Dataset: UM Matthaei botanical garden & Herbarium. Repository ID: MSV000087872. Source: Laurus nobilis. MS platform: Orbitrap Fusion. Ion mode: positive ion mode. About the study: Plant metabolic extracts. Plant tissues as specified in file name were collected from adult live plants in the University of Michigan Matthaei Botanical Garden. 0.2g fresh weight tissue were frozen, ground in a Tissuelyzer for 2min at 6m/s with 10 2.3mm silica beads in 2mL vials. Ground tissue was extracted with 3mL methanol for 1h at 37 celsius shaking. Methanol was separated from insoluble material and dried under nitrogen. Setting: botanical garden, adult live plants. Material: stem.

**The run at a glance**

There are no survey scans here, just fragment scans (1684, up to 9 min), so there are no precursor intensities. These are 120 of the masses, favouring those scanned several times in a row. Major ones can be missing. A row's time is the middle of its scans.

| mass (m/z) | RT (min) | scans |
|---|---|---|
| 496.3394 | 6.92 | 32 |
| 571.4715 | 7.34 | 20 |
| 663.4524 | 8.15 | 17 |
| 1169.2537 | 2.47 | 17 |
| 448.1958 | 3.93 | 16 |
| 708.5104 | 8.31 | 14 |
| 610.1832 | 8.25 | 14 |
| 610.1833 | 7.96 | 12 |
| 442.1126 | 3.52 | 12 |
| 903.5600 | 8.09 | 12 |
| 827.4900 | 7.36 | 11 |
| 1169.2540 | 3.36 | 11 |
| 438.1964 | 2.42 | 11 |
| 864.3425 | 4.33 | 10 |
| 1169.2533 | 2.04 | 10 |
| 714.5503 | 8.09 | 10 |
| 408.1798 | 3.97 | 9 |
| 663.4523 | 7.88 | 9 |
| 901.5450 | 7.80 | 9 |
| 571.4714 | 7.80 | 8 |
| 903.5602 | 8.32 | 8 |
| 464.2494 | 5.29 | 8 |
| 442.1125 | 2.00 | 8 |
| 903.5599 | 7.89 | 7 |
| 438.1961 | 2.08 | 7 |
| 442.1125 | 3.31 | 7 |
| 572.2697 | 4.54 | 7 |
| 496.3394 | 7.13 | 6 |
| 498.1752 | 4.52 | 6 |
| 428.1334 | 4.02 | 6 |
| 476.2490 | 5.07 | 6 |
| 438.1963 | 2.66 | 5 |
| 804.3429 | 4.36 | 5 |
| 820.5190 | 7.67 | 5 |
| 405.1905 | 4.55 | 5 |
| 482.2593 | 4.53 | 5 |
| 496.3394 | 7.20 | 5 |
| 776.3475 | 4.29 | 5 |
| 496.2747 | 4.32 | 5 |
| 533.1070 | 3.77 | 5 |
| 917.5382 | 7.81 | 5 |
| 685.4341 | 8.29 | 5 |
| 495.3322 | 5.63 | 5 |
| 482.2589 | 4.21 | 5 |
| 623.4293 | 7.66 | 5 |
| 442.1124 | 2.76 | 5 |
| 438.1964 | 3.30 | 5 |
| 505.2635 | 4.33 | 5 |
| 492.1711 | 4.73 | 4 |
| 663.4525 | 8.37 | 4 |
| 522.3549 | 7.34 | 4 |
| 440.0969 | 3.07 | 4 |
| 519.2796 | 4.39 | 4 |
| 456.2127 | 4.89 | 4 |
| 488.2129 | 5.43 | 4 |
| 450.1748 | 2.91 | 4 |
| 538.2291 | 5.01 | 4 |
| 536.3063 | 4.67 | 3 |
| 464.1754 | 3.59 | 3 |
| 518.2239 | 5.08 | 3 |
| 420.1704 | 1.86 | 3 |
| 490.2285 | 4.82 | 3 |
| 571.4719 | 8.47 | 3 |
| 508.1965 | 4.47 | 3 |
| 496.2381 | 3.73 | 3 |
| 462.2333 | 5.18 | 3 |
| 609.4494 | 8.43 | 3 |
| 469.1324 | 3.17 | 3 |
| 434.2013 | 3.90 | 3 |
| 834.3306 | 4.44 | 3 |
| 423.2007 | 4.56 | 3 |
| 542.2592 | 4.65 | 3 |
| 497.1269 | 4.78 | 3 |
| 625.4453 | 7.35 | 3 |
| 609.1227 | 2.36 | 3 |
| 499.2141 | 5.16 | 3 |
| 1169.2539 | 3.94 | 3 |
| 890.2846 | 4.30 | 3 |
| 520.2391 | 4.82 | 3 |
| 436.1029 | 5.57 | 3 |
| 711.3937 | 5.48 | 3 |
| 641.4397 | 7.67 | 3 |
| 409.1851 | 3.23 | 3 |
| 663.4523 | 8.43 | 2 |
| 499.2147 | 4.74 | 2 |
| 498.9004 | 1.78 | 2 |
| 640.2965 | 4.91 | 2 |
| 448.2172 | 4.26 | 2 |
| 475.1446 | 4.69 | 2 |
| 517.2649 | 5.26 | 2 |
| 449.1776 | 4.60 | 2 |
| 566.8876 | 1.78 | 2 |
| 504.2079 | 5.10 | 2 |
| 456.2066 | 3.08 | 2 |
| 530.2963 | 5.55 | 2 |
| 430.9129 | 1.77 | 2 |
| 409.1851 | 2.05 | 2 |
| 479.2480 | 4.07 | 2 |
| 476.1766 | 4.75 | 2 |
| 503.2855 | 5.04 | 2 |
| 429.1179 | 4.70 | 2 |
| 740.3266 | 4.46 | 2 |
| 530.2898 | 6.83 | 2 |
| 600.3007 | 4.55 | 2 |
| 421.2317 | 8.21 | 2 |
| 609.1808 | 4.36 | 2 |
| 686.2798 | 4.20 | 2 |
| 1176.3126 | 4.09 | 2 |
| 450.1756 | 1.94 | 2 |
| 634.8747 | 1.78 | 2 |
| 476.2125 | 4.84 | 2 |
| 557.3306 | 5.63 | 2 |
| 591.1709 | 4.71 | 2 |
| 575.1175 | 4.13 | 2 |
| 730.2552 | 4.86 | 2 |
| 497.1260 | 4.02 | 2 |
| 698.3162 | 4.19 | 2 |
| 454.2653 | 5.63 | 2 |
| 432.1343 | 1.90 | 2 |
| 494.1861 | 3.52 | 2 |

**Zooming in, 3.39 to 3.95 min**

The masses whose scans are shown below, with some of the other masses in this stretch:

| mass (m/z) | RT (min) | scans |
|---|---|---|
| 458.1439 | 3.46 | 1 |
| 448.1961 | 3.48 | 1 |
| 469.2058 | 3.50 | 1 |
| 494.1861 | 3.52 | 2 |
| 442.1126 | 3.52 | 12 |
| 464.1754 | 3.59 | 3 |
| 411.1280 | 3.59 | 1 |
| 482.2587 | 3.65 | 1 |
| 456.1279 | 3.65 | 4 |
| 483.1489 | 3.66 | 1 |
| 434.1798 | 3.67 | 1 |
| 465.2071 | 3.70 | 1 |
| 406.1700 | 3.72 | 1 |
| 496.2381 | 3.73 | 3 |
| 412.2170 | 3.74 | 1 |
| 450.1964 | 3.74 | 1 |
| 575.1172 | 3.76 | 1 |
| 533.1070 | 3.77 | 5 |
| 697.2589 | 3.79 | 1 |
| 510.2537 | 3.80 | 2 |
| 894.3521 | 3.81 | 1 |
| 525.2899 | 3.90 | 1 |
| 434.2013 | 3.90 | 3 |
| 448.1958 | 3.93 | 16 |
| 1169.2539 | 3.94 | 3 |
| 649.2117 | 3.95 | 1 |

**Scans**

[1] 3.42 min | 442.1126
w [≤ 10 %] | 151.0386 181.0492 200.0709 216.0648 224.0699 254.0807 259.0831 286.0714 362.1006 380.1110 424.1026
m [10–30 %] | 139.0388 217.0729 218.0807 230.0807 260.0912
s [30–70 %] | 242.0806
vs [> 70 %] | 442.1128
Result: Reads as calcium adduct ion (CaC16H24N3O9+). (p = 0.57)

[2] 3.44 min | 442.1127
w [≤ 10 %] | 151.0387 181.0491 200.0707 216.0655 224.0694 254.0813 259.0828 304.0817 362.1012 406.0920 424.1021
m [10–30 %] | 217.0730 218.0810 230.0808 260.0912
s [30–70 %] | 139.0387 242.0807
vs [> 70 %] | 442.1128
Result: Reads as calcium adduct ion (CaC16H24N3O9+). (p = 0.57)

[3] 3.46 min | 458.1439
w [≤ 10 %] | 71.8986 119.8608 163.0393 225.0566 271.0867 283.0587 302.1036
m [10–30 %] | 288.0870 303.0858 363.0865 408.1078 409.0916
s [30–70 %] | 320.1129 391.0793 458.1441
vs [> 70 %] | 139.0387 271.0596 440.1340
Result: Mass differences fit H2O to 440.1340. Ranked ion formulas (unconfirmed): C23H24NO9+, score 0.74; C21H25NNaO9+, score 0.22. Under C23H24NO9+: assigned ions: 440.1340 C23H22NO8+, 409.0916 C22H17O8+, 408.1078 C22H18NO7+, 391.0793 C22H15O7+, 363.0865 C21H15O6+, 320.1129 C16H18NO6+, 303.0858 C16H15O6+, 302.1036 C16H16NO5+, 288.0870 C15H14NO5+, 283.0587 C16H11O5+, 271.0596 C15H11O5+, 163.0393 C9H7O3+, 139.0387 C7H7O3+. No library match.

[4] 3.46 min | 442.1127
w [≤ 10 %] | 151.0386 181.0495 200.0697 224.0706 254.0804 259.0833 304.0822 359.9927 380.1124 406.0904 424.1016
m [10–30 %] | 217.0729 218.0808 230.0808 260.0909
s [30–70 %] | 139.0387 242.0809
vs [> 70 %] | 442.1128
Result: Reads as calcium adduct ion (CaC16H24N3O9+). (p = 0.57)

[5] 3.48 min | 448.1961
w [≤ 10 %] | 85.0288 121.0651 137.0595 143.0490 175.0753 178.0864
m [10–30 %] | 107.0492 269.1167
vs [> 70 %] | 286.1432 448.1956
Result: [M+H]+ of C23H29NO8; a weak lead is COc1cc2c(cc1O)C(Cc1ccc(OC3OC(CO)C(O)C(O)C3O)cc1)NCC2 or something close to it. (p = 0.52).
Peak assignments: 107.0492 C7H7O+; 269.1167 C17H17O3+ (C6H13NO5 lost); 286.1432 C17H20NO3+ (C6H10O5 lost); 448.1956 precursor

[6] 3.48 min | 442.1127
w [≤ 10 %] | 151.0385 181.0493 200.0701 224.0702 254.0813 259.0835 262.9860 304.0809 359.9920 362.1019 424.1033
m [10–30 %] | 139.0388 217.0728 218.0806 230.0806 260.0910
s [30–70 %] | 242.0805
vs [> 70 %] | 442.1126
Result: Reads as calcium adduct ion (CaC16H24N3O9+). (p = 0.57)

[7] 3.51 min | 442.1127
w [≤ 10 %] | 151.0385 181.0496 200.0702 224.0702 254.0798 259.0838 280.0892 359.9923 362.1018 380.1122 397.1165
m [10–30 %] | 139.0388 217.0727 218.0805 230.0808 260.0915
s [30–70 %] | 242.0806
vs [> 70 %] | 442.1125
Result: Reads as calcium adduct ion (CaC16H24N3O9+). (p = 0.57)

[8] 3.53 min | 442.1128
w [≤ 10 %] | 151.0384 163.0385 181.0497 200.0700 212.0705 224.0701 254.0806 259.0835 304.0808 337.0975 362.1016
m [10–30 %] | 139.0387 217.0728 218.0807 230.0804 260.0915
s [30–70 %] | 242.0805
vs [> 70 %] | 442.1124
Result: Reads as calcium adduct ion (CaC16H24N3O9+). (p = 0.57)

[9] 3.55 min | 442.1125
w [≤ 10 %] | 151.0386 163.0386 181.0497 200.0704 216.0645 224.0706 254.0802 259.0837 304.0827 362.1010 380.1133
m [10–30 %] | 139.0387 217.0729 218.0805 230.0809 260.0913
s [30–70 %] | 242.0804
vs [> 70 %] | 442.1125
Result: Reads as calcium adduct ion (CaC16H24N3O9+). (p = 0.57)

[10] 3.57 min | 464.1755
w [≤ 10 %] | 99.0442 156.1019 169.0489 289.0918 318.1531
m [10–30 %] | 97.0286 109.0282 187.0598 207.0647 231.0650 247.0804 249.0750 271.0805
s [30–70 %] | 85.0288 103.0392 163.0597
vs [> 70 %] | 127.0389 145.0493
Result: [M+NH4]+ of C19H26O12; a weak lead is COc1cc(OC2OC(COC(=O)CC(C)(O)CC(=O)O)C(O)C(O)C2O)ccc1O or something close to it. (p = 0.51).
Peak assignments: 85.0288 C4H5O2+; 97.0286 C5H5O2+; 99.0442 C5H7O2+; 103.0392 C4H7O3+; 109.0282 C6H5O2+; 127.0389 C6H7O3+; 145.0493 C6H9O4+; 156.1019 C8H14NO2+; 163.0597 C6H11O5+; 169.0489 C8H9O4+; 187.0598 C8H11O5+; 207.0647 C11H11O4+; 231.0650 C13H11O4+; 247.0804 C10H15O7+; 249.0750 C13H13O5+; 271.0805 C12H15O7+ (C7H15NO5 lost); 289.0918 C12H17O8+ (C7H13NO4 lost); 318.1531 C14H24NO7+ (C5H6O5 lost)
Structure candidates for C19H26O12 [M+NH4]+, most likely first: 28% COc1cc(OC2OC(COC(=O)CC(C)(O)CC(=O)O)C(O)C(O)C2O)ccc1O; 72% none of these

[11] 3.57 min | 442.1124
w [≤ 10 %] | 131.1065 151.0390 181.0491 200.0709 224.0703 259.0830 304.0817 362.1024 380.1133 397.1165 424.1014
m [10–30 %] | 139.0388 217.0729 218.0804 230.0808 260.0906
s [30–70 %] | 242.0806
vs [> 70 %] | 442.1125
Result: Reads as calcium adduct ion (CaC16H24N3O9+). (p = 0.57)

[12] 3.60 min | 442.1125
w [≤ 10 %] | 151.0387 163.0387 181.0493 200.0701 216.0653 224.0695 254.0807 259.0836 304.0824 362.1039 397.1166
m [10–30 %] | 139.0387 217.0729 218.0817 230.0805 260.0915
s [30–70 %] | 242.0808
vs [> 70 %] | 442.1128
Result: Reads as calcium adduct ion (CaC16H24N3O9+). (p = 0.57)

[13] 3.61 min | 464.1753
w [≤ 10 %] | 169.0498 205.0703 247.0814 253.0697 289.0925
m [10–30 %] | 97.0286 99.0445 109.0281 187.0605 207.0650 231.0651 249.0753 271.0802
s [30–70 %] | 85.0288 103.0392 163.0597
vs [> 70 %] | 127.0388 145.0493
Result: [M+NH4]+ of C19H26O12; a weak lead is COc1cc(OC2OC(COC(=O)CC(C)(O)CC(=O)O)C(O)C(O)C2O)ccc1O or something close to it. (p = 0.51).
Peak assignments: 85.0288 C4H5O2+; 97.0286 C5H5O2+; 99.0445 C5H7O2+; 103.0392 C4H7O3+; 109.0281 C6H5O2+; 127.0388 C6H7O3+; 145.0493 C6H9O4+; 163.0597 C6H11O5+; 169.0498 C8H9O4+; 187.0605 C8H11O5+; 205.0703 C8H13O6+; 207.0650 C11H11O4+; 231.0651 C13H11O4+; 247.0814 C10H15O7+; 249.0753 C13H13O5+; 271.0802 C12H15O7+ (C7H15NO5 lost); 289.0925 C12H17O8+ (C7H13NO4 lost)
Structure candidates for C19H26O12 [M+NH4]+, most likely first: 28% COc1cc(OC2OC(COC(=O)CC(C)(O)CC(=O)O)C(O)C(O)C2O)ccc1O; 72% none of these

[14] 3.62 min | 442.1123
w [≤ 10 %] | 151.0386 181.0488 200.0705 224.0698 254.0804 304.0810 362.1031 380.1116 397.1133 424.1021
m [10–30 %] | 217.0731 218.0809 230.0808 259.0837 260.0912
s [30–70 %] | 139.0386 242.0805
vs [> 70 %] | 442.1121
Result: Reads as calcium adduct ion (CaC16H24N3O9+). (p = 0.57)

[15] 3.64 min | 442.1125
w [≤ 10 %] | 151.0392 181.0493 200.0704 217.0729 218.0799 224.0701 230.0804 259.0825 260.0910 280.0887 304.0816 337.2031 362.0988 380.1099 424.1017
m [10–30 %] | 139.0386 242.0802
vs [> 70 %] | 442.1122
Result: Reads as calcium adduct ion (CaC16H24N3O9+). (p = 0.57)

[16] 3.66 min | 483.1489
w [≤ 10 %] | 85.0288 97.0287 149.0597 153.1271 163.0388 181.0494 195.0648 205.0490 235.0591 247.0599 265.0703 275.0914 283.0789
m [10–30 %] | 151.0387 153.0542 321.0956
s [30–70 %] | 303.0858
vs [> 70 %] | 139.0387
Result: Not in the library, but it fragments like Catechin 3-O-glucose (OCC1OC(OC2Cc3c(O)cc(O)cc3OC2c2ccc(O)c(O)c2)C(O)C(O)C1O) offset by +30.0106 = +CH2O. Formula C22H26O12, [M+H]+. The scaffold is a hypothesis.
Peak assignments: 85.0288 C4H5O2+; 97.0287 C5H5O2+; 139.0387 C7H7O3+; 149.0597 C9H9O2+; 151.0387 C8H7O3+; 153.0542 C8H9O3+; 163.0388 C9H7O3+; 181.0494 C9H9O4+; 195.0648 C10H11O4+; 205.0490 C11H9O4+; 235.0591 C12H11O5+; 247.0599 C13H11O5+; 265.0703 C13H13O6+; 303.0858 C16H15O6+ (C6H12O6 lost); 321.0956 C16H17O7+ (C6H10O5 lost)

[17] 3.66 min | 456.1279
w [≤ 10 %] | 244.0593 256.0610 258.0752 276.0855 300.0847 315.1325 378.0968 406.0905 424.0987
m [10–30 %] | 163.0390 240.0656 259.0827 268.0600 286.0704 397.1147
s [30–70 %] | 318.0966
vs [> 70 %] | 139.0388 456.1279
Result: Tentative composition C23H22NO9+. (p = 0.66).
Peak assignments: 139.0388 C7H7O3+; 163.0390 C9H7O3+; 240.0656 C14H10NO3+; 244.0593 C13H10NO4+; 256.0610 C14H10NO4+; 258.0752 C14H12NO4+ (C9H10O5 lost); 259.0827 C11H15O7+ (C12H7NO2 lost); 268.0600 C15H10NO4+ (C8H12O5 lost); 276.0855 C14H14NO5+ (C9H8O4 lost); 286.0704 C15H12NO5+ (C8H10O4 lost); 318.0966 C16H16NO6+ (C7H6O3 lost); 378.0968 C21H16NO6+ (C2H6O3 lost); 397.1147 C21H19NO7+•; 406.0905 C22H16NO7+; 456.1279 precursor

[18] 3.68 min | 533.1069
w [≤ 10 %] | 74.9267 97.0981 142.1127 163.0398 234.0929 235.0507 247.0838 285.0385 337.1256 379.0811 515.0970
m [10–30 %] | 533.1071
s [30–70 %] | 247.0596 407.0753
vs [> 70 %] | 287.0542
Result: Likely formula C28H20O11 ([M+H]+, ion C28H21O11+). (p = 0.78).
Peak assignments: 247.0596 C13H11O5+; 285.0385 C15H9O6+; 287.0542 C15H11O6+; 379.0811 C21H15O7+ (C7H6O4 lost); 407.0753 C22H15O8+ (C6H6O3 lost); 515.0970 C28H19O10+ (H2O lost); 533.1071 precursor

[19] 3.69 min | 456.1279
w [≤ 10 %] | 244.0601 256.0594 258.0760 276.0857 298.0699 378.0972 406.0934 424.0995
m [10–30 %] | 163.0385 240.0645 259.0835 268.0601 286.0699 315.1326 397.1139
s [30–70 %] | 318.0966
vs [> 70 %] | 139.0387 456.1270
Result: Tentative composition C23H22NO9+. (p = 0.66).
Peak assignments: 139.0387 C7H7O3+; 163.0385 C9H7O3+; 240.0645 C14H10NO3+; 244.0601 C13H10NO4+; 256.0594 C14H10NO4+; 258.0760 C14H12NO4+ (C9H10O5 lost); 259.0835 C14H13NO4+•; 268.0601 C15H10NO4+ (C8H12O5 lost); 276.0857 C14H14NO5+ (C9H8O4 lost); 286.0699 C15H12NO5+ (C8H10O4 lost); 298.0699 C16H12NO5+ (C7H10O4 lost); 318.0966 C16H16NO6+ (C7H6O3 lost); 378.0972 C21H16NO6+ (C2H6O3 lost); 397.1139 C21H19NO7+•; 406.0934 C22H16NO7+; 456.1270 precursor

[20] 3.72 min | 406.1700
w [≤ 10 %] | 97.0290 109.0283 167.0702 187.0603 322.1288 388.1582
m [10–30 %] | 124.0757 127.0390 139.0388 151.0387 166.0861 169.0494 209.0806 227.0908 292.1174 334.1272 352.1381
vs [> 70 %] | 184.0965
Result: Tentative composition C17H28NO10+. (p = 0.86).
Peak assignments: 109.0283 C6H5O2+; 124.0757 C7H10NO+; 127.0390 C6H7O3+; 139.0388 C7H7O3+; 151.0387 C8H7O3+; 166.0861 C9H12NO2+; 167.0702 C9H11O3+; 169.0494 C8H9O4+; 184.0965 C9H14NO3+; 209.0806 C11H13O4+ (C6H15NO6 lost); 227.0908 C11H15O5+ (C6H13NO5 lost); 292.1174 C15H18NO5+; 322.1288 C16H20NO6+; 334.1272 C17H20NO6+; 352.1381 C17H22NO7+ (3 H2O lost); 388.1582 C17H26NO9+ (H2O lost)
Structure candidates, most likely first: 7% Epivogeloside, C=CC1C(OC2OC(CO)C(O)C(O)C2O)OC=C2C(=O)OC(OC)CC21 as [M+NH4]+; 7% CC(=O)OCC1OC(OCCCN)C(OC(C)=O)C(OC(C)=O)C1OC(C)=O as [M+H]+; 4% Geniposide, COC(=O)C1=COC(OC2OC(CO)C(O)C(O)C2O)C2C(CO)=CCC12 as [M+NH4]+; 82% none of these

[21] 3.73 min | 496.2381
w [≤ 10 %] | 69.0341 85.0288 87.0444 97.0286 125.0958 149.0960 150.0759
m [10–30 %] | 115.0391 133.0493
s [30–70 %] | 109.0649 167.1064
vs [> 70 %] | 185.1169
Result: Likely formula C21H34O12 ([M+NH4]+, ion C21H38NO12+). (p = 0.99).
Peak assignments: 87.0444 C4H7O2+; 97.0286 C5H5O2+; 109.0649 C7H9O+; 115.0391 C5H7O3+; 133.0493 C5H9O4+; 149.0960 C10H13O+; 167.1064 C10H15O2+; 185.1169 C10H17O3+

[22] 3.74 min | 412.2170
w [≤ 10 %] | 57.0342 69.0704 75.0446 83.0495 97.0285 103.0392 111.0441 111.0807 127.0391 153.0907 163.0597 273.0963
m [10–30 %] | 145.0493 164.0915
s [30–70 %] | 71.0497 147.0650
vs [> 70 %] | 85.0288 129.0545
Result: Likely formula C17H30O10 ([M+NH4]+, ion C17H34NO10+). (p = 0.99).
Peak assignments: 57.0342 C3H5O+; 69.0704 C5H9+; 71.0497 C4H7O+; 75.0446 C3H7O2+; 83.0495 C5H7O+; 85.0288 C4H5O2+; 111.0441 C6H7O2+; 127.0391 C6H7O3+; 129.0545 C6H9O3+; 145.0493 C6H9O4+; 147.0650 C6H11O4+; 163.0597 C6H11O5+; 164.0915 C6H14NO4+
Structure candidates for C17H30O10 [M+NH4]+, most likely first: 11% C=C(C)CCOC1OC(COC2OC(C)C(O)C(O)C2O)C(O)C(O)C1O (in silico); 6% C=CC(C)(C)OC1OC(COC2OC(C)C(O)C(O)C2O)C(O)C(O)C1O; 4% C=C(C)CCOC1OC(CO)C(O)C(O)C1OC1OC(C)C(O)C(O)C1O (in silico); 79% none of these

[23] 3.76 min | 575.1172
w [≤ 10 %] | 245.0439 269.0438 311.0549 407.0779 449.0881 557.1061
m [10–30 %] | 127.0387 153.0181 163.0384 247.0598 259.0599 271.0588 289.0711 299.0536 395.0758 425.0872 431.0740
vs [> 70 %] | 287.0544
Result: Likely formula C30H22O12 ([M+H]+, ion C30H23O12+). (p = 0.96).
Peak assignments: 127.0387 C6H7O3+; 153.0181 C7H5O4+; 163.0384 C9H7O3+; 245.0439 C13H9O5+; 247.0598 C13H11O5+; 259.0599 C14H11O5+; 269.0438 C15H9O5+; 271.0588 C15H11O5+; 287.0544 C15H11O6+; 289.0711 C15H13O6+; 299.0536 C16H11O6+; 311.0549 C17H11O6+; 395.0758 C21H15O8+ (C9H8O4 lost); 407.0779 C22H15O8+ (C8H8O4 lost); 425.0872 C22H17O9+ (C8H6O3 lost); 431.0740 C24H15O8+ (C6H8O4 lost); 449.0881 C24H17O9+ (C6H6O3 lost); 557.1061 C30H21O11+ (H2O lost)
Structure candidates for C30H22O12 [M+H]+, most likely first: 6% O=C1Cc2c(O)cc3c(c2OC1c1ccc(O)c(O)c1)C1c2c(O)cc(O)cc2OC(c2ccc(O)c(O)c2)(O3)C1O (in silico); 4% O=C1Cc2c(O)cc(O)c(C3C(=O)C(c4ccc(O)c(O)c4)Oc4cc(O)cc(O)c43)c2OC1c1ccc(O)c(O)c1; 90% none of these

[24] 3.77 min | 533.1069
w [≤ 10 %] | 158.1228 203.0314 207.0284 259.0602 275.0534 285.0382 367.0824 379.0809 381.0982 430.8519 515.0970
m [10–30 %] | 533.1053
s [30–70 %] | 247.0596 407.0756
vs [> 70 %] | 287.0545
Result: Likely formula C28H20O11 ([M+H]+, ion C28H21O11+). (p = 0.78).
Peak assignments: 247.0596 C13H11O5+; 287.0545 C15H11O6+; 379.0809 C21H15O7+ (C7H6O4 lost); 407.0756 C22H15O8+ (C6H6O3 lost); 515.0970 C28H19O10+ (H2O lost); 533.1053 precursor

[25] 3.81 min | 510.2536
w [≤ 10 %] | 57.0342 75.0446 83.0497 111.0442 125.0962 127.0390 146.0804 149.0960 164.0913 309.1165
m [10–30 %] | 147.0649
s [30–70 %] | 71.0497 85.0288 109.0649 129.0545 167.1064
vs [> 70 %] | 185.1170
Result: Likely formula C22H36O12 ([M+NH4]+, ion C22H40NO12+). (p = 0.94).
Peak assignments: 71.0497 C4H7O+; 85.0288 C4H5O2+; 109.0649 C7H9O+; 111.0442 C6H7O2+; 129.0545 C6H9O3+; 147.0649 C6H11O4+; 149.0960 C10H13O+; 164.0913 C6H14NO4+; 167.1064 C10H15O2+; 185.1170 C10H17O3+

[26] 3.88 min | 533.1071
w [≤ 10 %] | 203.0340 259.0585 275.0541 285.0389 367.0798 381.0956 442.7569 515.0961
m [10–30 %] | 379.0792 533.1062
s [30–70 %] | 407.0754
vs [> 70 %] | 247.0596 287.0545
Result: Likely formula C28H20O11 ([M+H]+, ion C28H21O11+). (p = 0.78).
Peak assignments: 247.0596 C13H11O5+; 275.0541 C14H11O6+; 285.0389 C15H9O6+; 287.0545 C15H11O6+; 379.0792 C21H15O7+ (C7H6O4 lost); 381.0956 C21H17O7+ (C7H4O4 lost); 407.0754 C22H15O8+ (C6H6O3 lost); 515.0961 C28H19O10+ (H2O lost); 533.1062 precursor

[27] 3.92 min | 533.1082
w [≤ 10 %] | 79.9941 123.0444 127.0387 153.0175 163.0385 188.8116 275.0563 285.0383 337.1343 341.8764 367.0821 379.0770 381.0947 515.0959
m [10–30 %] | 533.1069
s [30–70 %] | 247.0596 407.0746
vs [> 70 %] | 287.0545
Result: Likely formula C28H20O11 ([M+H]+, ion C28H21O11+). (p = 0.78).
Peak assignments: 247.0596 C13H11O5+; 287.0545 C15H11O6+; 367.0821 C20H15O7+ (C8H6O4 lost); 381.0947 C21H17O7+ (C7H4O4 lost); 407.0746 C22H15O8+ (C6H6O3 lost); 515.0959 C28H19O10+ (H2O lost); 533.1069 precursor

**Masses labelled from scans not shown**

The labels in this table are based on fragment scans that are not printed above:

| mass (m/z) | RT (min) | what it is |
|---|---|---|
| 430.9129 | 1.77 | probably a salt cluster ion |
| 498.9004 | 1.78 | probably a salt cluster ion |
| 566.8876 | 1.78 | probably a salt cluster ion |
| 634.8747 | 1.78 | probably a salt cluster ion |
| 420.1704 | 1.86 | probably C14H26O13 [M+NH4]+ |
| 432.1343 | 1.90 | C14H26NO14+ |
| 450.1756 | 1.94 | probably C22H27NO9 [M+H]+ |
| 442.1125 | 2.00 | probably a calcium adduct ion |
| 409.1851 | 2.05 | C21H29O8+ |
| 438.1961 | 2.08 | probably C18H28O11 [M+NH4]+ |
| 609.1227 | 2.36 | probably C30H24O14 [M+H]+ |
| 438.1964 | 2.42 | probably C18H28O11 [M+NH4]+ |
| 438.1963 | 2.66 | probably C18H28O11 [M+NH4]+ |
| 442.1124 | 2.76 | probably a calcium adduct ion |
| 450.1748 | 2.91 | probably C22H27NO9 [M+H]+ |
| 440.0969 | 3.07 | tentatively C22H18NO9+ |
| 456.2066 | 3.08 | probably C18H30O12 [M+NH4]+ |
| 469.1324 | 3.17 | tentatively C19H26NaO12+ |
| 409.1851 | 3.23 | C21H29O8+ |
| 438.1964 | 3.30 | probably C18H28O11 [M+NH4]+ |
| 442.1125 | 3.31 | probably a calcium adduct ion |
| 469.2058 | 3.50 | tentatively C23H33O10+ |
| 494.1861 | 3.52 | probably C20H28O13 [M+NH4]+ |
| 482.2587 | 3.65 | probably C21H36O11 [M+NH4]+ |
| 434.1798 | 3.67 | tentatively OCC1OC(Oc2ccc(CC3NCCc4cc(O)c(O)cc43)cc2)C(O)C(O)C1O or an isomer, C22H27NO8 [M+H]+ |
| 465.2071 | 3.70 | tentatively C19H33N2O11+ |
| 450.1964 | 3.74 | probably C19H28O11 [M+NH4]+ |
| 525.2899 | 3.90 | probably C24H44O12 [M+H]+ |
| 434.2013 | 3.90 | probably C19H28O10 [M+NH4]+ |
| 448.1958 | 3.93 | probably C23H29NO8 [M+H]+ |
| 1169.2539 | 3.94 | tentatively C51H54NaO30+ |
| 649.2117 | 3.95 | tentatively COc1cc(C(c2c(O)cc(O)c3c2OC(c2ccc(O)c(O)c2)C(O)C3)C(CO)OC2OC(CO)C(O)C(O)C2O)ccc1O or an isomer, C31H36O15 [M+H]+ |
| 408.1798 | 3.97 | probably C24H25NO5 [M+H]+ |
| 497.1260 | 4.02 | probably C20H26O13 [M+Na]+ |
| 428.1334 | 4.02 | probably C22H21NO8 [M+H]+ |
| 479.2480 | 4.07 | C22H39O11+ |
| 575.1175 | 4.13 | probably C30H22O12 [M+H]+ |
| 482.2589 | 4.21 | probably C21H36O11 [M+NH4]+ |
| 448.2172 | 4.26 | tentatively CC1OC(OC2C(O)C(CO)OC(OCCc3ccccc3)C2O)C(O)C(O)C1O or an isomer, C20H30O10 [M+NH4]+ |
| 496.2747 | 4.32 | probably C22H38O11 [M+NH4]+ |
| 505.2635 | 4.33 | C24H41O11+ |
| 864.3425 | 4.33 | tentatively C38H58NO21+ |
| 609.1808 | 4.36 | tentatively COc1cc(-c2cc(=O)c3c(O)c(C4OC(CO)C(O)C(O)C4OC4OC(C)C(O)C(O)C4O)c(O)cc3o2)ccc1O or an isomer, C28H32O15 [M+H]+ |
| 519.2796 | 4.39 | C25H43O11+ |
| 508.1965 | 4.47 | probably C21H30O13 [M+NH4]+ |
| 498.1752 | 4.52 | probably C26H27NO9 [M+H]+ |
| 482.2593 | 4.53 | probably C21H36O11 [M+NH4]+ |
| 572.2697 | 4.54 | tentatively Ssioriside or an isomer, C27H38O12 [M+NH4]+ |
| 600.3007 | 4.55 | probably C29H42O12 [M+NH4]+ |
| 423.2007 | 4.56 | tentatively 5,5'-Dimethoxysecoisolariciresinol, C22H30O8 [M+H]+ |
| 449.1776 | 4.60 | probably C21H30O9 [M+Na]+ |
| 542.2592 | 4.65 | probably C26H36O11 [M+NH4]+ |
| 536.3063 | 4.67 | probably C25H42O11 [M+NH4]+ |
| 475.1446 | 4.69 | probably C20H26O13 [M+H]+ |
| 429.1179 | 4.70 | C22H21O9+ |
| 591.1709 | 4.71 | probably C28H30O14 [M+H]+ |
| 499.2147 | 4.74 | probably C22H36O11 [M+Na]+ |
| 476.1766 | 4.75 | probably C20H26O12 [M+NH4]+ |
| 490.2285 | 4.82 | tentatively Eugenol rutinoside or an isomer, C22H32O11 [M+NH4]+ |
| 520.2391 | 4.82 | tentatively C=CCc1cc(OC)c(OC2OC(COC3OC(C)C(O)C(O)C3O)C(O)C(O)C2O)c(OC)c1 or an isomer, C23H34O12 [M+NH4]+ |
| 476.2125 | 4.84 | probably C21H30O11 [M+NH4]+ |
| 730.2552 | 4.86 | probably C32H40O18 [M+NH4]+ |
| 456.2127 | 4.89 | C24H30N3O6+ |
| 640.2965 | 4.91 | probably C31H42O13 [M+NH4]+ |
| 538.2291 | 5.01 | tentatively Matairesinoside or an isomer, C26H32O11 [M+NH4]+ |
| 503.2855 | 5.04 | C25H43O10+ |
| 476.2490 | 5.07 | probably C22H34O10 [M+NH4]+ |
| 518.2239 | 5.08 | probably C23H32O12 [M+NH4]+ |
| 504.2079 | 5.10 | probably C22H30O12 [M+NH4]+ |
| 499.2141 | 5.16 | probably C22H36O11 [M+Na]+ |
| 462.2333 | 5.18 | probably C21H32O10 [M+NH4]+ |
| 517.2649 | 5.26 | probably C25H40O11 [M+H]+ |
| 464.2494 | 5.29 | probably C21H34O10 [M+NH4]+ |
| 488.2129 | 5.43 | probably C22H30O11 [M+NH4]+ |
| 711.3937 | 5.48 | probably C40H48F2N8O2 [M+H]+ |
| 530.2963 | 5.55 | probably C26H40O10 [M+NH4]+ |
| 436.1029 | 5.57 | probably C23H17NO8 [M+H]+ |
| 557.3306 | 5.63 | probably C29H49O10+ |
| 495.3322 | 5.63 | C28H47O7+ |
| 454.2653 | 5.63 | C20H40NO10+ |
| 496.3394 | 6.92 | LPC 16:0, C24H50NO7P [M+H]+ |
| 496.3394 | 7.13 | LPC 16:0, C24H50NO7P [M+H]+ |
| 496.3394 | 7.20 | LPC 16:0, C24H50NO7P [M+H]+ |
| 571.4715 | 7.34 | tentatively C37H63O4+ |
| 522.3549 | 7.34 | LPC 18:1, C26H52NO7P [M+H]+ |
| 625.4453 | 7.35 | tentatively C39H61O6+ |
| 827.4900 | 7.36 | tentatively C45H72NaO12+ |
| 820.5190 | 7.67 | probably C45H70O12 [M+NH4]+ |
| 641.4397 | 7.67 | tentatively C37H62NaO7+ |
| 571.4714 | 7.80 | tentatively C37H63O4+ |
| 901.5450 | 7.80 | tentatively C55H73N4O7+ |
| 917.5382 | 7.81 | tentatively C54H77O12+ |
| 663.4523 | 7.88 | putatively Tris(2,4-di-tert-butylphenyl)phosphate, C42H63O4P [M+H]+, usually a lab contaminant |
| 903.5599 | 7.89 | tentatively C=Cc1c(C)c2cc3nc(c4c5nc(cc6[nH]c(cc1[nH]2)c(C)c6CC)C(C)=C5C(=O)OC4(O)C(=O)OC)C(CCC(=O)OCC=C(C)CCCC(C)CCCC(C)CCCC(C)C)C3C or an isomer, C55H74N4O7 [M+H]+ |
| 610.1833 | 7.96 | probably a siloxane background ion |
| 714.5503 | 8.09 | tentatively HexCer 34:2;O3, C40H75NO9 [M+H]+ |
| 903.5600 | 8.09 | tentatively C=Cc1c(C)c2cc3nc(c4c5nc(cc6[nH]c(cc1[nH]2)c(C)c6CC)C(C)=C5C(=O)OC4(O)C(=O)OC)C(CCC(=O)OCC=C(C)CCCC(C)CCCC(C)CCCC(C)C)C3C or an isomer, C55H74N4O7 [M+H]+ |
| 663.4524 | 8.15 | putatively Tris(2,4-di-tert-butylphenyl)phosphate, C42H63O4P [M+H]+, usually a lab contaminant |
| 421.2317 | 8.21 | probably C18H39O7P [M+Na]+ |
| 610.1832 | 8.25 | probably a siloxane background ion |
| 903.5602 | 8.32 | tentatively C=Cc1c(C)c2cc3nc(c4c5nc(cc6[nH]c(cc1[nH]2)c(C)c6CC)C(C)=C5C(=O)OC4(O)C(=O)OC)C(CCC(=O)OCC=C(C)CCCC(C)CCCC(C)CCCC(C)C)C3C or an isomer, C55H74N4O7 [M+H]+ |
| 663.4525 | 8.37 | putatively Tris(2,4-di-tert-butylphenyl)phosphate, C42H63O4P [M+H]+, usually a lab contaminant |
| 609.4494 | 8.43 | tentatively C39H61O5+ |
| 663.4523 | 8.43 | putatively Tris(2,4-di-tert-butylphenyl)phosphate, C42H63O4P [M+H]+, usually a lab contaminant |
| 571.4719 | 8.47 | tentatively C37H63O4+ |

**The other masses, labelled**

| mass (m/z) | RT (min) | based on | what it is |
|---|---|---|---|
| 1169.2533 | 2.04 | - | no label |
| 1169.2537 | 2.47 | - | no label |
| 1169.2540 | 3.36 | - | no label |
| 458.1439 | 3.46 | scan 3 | no label |
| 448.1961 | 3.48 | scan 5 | tentatively COc1cc2c(cc1O)C(Cc1ccc(OC3OC(CO)C(O)C(O)C3O)cc1)NCC2 or an isomer, C23H29NO8 [M+H]+ |
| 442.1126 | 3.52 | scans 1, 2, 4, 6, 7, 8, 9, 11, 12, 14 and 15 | probably a calcium adduct ion |
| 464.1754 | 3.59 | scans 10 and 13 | tentatively COc1cc(OC2OC(COC(=O)CC(C)(O)CC(=O)O)C(O)C(O)C2O)ccc1O or an isomer, C19H26O12 [M+NH4]+ |
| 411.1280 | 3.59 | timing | probably [M+H-2H2O]+ of the molecule that gives 464.1754 (C19H26O12) |
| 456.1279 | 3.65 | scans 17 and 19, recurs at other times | tentatively C23H22NO9+ (perhaps background, or a peak's tail) |
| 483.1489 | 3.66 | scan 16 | probably C22H26O12 [M+H]+ |
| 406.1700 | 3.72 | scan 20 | tentatively C17H28NO10+ |
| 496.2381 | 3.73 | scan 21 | probably C21H34O12 [M+NH4]+ |
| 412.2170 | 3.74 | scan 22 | probably C17H30O10 [M+NH4]+ |
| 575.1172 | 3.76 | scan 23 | probably C30H22O12 [M+H]+ |
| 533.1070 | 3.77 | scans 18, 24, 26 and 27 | probably C28H20O11 [M+H]+ |
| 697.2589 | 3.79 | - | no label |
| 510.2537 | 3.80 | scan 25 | probably C22H36O12 [M+NH4]+ |
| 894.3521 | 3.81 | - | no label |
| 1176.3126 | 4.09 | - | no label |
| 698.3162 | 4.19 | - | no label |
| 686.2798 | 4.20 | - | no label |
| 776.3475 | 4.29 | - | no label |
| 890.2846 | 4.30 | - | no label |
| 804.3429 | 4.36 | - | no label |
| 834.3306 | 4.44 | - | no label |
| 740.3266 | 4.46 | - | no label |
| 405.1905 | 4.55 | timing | probably [M+H-H2O]+ of the molecule that gives 423.2007 (tentatively 5,5'-Dimethoxysecoisolariciresinol) |
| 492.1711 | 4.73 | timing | probably [M+NH4]+ of the molecule that gives 475.1446 (C20H26O13) |
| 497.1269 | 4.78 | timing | probably [M+Na]+ of the molecule that gives 475.1446 (C20H26O13) |
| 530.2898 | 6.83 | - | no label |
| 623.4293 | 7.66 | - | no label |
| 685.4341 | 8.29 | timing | probably [M+Na]+ of the molecule that gives 663.4525 (putatively Tris(2,4-di-tert-butylphenyl)phosphate), usually a lab contaminant |
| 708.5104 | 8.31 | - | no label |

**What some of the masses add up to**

- At 3.59 min, 2 masses probably come from one molecule, tentatively COc1cc(OC2OC(COC(=O)CC(C)(O)CC(=O)O)C(O)C(O)C2O)ccc1O or an isomer (C19H26O12): 464.1754 [M+NH4]+ and 411.1280 [M+H-2H2O]+.
- At 4.56 min, 2 masses probably come from one molecule, tentatively 5,5'-Dimethoxysecoisolariciresinol (C22H30O8): 423.2007 [M+H]+ and 405.1905 [M+H-H2O]+.
- At 4.69 min, 3 masses probably come from one molecule, C20H26O13: 475.1446 [M+H]+, 497.1269 [M+Na]+ and 492.1711 [M+NH4]+.
- At 8.37 min, 2 masses probably come from one molecule, putatively Tris(2,4-di-tert-butylphenyl)phosphate (C42H63O4P), usually a lab contaminant: 663.4525 [M+H]+ and 685.4341 [M+Na]+.